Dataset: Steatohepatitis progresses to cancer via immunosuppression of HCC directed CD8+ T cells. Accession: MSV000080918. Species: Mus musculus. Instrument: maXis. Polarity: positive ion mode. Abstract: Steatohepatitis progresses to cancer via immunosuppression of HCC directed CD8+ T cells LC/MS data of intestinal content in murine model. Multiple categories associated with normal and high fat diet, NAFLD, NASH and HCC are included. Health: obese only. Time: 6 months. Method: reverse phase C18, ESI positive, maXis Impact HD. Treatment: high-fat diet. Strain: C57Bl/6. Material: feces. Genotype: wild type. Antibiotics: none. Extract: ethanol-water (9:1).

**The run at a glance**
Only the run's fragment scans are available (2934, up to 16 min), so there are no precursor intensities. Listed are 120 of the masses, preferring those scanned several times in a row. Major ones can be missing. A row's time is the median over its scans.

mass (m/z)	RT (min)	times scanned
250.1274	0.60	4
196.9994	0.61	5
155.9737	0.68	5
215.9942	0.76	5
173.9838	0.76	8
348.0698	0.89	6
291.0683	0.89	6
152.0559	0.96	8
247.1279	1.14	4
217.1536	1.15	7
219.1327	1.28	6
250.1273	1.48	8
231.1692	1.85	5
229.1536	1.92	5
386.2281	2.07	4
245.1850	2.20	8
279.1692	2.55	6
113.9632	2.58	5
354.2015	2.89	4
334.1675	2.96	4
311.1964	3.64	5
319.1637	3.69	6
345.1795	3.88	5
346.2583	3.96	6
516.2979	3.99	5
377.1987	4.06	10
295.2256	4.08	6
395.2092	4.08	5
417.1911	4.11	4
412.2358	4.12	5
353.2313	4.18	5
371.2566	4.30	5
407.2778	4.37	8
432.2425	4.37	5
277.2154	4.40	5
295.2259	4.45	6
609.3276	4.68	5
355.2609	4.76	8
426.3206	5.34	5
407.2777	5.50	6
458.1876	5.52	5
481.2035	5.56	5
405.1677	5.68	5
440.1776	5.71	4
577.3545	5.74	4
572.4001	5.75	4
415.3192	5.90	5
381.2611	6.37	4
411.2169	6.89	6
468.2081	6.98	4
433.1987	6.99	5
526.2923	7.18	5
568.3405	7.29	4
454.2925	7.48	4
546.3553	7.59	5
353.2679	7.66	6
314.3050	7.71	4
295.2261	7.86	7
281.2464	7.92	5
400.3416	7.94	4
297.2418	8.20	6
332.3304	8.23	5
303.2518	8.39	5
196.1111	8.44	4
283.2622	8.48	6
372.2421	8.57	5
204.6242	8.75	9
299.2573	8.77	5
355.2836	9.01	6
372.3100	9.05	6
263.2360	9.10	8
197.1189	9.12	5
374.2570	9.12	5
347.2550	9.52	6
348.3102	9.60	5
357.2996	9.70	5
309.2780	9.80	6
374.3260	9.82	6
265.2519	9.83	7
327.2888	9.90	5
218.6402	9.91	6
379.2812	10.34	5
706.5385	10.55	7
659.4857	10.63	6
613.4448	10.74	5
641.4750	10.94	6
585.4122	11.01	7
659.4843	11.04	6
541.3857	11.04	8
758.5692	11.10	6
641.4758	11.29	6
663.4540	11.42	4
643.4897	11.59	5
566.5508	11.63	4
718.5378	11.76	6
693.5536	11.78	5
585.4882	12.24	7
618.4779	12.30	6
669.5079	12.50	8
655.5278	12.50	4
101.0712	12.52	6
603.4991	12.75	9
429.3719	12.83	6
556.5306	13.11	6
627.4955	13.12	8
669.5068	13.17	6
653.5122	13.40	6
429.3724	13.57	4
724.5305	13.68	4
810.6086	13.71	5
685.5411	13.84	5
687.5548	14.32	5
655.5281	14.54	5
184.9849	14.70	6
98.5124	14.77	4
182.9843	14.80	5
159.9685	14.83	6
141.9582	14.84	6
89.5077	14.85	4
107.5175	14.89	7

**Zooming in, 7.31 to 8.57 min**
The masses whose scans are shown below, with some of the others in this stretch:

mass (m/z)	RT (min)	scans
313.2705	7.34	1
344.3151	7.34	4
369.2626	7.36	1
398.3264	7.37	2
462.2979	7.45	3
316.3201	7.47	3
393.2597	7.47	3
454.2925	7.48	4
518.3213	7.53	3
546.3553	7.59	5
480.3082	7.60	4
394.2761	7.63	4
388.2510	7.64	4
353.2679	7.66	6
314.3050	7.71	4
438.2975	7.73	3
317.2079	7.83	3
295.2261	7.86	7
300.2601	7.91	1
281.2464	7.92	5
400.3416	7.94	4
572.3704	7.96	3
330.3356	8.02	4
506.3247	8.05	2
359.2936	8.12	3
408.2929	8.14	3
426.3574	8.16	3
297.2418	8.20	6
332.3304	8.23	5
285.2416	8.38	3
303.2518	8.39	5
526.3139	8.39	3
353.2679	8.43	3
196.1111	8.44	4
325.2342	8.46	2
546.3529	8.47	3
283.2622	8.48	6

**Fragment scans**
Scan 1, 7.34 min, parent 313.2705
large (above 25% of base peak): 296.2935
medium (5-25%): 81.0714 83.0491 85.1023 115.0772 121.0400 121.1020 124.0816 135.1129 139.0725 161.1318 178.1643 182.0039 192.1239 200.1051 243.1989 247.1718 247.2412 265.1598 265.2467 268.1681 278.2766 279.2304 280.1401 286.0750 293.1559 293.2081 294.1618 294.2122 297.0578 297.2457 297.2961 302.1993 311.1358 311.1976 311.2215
Fragments with one fitting formula: 83.0491 C5H7O+.

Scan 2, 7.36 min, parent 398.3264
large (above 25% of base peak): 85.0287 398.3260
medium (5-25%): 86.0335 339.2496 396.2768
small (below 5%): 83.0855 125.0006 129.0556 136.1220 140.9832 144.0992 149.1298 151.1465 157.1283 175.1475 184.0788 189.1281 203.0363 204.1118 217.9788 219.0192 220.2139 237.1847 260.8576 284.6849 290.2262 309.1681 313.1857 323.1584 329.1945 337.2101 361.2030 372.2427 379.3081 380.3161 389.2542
Ion formula C23H44NO4+; adduct and structure open.
Peaks: m/z 83.0855 C6H11+ | m/z 85.0287 C4H5O2+ | m/z 175.1475 C13H19+ | m/z 237.1847 C15H25O2+ | m/z 380.3161 C23H42NO3+ | m/z 398.3260 precursor

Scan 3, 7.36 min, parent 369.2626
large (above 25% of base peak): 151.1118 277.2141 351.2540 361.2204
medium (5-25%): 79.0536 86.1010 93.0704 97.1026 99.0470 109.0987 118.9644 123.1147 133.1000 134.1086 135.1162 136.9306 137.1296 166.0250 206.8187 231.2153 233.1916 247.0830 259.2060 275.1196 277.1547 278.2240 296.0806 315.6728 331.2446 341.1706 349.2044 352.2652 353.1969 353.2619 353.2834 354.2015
Likely formula C21H36O5 ([M+H]+, ion C21H37O5+).

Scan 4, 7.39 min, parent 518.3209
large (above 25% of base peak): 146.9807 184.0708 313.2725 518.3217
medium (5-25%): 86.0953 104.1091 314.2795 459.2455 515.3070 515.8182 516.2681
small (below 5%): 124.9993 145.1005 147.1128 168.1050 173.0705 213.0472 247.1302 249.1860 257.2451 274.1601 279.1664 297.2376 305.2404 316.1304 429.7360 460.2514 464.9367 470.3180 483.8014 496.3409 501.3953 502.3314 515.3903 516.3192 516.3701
Ion formula C24H50NNaO7P+; adduct and structure open. Likely class: Glycerophospholipids.
Peaks: m/z 86.0953 C5H12N+ | m/z 145.1005 C11H13+ | m/z 146.9807 C2H5NaO4P+ | m/z 297.2376 C16H34NaO3+ | m/z 313.2725 C19H37O3+ | m/z 459.2455 C21H41NaO7P+ | m/z 518.3217 precursor

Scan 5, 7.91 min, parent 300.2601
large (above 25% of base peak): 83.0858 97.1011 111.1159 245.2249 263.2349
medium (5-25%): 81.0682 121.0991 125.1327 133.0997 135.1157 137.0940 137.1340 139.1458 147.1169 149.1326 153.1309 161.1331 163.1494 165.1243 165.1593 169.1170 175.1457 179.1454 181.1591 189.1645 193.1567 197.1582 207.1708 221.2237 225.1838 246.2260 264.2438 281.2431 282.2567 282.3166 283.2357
Tentative composition C18H35O3+. The selected precursor is its M+1 isotope peak.

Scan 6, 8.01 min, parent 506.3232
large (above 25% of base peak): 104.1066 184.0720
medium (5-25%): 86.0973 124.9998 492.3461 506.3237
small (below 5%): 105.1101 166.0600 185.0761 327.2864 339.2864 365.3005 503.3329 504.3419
Lipid: LPC 17:2 (C25H48NO7P, [M+H]+). The chain is known only by its carbons and double bonds.
Peaks: m/z 104.1066 C5H14NO+ | m/z 124.9998 C2H6O4P+ | m/z 184.0720 C5H15NO4P+ | m/z 506.3237 precursor

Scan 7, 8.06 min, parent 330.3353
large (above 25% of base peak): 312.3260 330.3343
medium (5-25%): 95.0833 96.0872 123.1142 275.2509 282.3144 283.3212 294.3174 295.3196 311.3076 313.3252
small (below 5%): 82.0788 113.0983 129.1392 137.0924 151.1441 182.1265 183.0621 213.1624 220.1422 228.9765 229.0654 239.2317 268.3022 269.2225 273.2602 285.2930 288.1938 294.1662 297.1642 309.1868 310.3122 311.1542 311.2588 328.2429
Ion formula C20H44NO2+; adduct and structure open.
Peaks: m/z 282.3144 C19H40N+ | m/z 312.3260 C20H42NO+ | m/z 330.3343 precursor

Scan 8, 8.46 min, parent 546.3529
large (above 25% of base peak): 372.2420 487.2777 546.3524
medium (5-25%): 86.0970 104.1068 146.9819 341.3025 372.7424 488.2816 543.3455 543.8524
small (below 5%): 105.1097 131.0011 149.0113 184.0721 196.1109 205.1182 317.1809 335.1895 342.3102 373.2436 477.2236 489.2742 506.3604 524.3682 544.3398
A weak lead: LPC 18:0, C26H54NO7P, [M+Na]+.
Peaks: m/z 86.0970 C5H12N+ | m/z 104.1068 C5H14NO+ | m/z 146.9819 C2H5NaO4P+ | m/z 196.1109 C14H14N+ | m/z 341.3025 C21H41O3+ | m/z 487.2777 C23H45NaO7P+ | m/z 546.3524 precursor

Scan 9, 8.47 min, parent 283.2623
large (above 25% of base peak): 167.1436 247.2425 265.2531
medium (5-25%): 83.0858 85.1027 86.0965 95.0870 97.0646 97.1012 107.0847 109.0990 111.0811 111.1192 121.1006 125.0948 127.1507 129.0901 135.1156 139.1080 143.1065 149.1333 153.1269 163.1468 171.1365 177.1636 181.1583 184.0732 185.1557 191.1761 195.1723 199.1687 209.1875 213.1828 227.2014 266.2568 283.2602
Fragments with one fitting formula: 143.1065 C8H15O2+, 97.1012 C7H13+, 97.0646 C6H9O+, 83.0858 C6H11+.

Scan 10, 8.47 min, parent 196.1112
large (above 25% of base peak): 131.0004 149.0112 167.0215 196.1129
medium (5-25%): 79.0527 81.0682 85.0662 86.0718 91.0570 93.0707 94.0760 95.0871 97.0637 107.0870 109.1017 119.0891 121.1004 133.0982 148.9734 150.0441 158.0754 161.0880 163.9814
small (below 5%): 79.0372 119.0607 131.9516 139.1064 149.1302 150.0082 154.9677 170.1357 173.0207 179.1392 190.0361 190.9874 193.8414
No annotation.

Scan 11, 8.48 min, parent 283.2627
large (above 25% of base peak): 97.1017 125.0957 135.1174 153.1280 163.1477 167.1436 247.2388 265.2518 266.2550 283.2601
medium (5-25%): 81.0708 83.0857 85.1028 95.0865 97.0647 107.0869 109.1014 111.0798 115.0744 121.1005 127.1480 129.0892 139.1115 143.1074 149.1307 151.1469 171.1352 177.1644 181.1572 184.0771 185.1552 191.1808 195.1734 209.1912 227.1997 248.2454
Mass differences fit H2O to 265.2518, C4H8 to 227.1997. Fragments with one fitting formula: 151.1469 C11H19+, 139.1115 C9H15O+, 127.1480 C9H19+, 109.1014 C8H13+, 97.1017 C7H13+, 97.0647 C6H9O+, 83.0857 C6H11+.

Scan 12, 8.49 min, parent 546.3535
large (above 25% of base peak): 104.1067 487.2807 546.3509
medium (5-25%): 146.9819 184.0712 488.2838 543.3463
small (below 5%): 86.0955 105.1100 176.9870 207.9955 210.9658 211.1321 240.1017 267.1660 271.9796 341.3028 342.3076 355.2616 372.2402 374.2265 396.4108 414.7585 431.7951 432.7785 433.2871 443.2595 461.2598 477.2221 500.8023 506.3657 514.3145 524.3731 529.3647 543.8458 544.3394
A weak lead: LPC 18:0, C26H54NO7P, [M+Na]+.
Peaks: m/z 86.0955 C5H12N+ | m/z 104.1067 C5H14NO+ | m/z 146.9819 C2H5NaO4P+ | m/z 341.3028 C21H41O3+ | m/z 487.2807 C23H45NaO7P+ | m/z 546.3509 precursor

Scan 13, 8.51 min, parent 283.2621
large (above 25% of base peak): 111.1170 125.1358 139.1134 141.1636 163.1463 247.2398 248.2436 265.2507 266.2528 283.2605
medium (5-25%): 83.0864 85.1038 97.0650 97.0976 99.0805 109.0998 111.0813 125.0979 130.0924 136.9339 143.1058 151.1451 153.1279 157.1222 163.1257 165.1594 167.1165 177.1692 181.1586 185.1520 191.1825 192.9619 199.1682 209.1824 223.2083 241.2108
Ion formula C18H35O2+; adduct and structure open.

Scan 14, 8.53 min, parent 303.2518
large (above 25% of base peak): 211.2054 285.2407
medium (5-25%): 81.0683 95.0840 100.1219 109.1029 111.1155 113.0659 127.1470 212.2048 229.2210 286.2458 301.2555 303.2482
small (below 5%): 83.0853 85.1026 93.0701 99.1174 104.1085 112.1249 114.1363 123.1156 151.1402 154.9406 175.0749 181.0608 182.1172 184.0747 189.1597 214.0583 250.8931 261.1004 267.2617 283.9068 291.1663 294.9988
Probably MG 14:0, C17H34O4, as [M+H]+. A better scan would help confirm this.
Peaks: m/z 83.0853 C6H11+ | m/z 111.1155 C8H15+ | m/z 123.1156 C9H15+ | m/z 127.1470 C9H19+ | m/z 211.2054 C14H27O+ | m/z 285.2407 C17H33O3+

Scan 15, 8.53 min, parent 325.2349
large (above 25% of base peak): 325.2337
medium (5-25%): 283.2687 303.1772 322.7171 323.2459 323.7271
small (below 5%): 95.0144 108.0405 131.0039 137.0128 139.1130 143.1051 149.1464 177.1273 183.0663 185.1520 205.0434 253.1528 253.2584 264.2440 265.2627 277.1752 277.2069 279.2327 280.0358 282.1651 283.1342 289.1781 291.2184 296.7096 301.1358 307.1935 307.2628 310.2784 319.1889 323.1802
Comes out with scan 14, and together they fit one molecule, C17H34O4, as [M+H]+ there and [M+Na]+ here. So this ion is probably C17H34NaO4+.

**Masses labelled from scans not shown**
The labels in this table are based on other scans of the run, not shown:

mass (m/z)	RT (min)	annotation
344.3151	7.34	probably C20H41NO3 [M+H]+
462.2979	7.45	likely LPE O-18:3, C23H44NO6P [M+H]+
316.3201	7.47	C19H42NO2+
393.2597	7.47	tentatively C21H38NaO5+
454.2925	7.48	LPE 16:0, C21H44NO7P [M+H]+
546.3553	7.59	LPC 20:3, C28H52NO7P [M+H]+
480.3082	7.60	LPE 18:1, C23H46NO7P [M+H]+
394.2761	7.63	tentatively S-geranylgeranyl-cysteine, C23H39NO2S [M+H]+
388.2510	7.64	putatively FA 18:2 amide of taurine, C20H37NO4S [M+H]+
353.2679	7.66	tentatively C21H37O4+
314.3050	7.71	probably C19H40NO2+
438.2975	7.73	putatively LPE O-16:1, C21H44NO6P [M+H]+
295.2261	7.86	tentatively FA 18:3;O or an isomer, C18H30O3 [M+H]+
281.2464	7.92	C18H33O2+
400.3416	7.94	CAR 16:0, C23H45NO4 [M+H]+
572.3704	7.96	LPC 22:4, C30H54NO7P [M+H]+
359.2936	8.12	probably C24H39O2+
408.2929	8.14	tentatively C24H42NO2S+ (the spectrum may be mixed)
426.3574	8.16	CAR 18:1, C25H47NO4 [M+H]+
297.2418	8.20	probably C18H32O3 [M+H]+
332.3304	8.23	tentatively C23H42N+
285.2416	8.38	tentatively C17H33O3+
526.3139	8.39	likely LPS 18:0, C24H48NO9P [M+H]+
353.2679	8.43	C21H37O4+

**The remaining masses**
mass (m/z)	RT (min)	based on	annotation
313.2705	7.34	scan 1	unknown
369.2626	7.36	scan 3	probably C21H36O5 [M+H]+
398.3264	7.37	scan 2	C23H44NO4+
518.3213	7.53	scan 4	C24H50NNaO7P+
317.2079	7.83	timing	probably [M+Na]+ of the molecule that gives 295.2261 (tentatively FA 18:3;O or an isomer)
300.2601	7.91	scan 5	perhaps an isotope peak of C18H35O3+
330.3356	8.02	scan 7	C20H44NO2+
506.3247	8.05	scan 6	LPC 17:2, C25H48NO7P [M+H]+
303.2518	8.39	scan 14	likely MG 14:0, C17H34O4 [M+H]+
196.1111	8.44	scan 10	unknown
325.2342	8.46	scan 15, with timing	probably [M+Na]+ of the molecule that gives 303.2518 (likely MG 14:0)
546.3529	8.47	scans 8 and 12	tentatively LPC 18:0, C26H54NO7P [M+Na]+
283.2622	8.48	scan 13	probably C18H35O2+

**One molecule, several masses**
- At 7.86 min, 2 masses probably come from one molecule, tentatively FA 18:3;O or an isomer (C18H30O3): 295.2261 [M+H]+ and 317.2079 [M+Na]+.
- At 8.39 min, 2 masses probably come from one molecule, likely MG 14:0 (C17H34O4): 303.2518 [M+H]+ and 325.2342 [M+Na]+.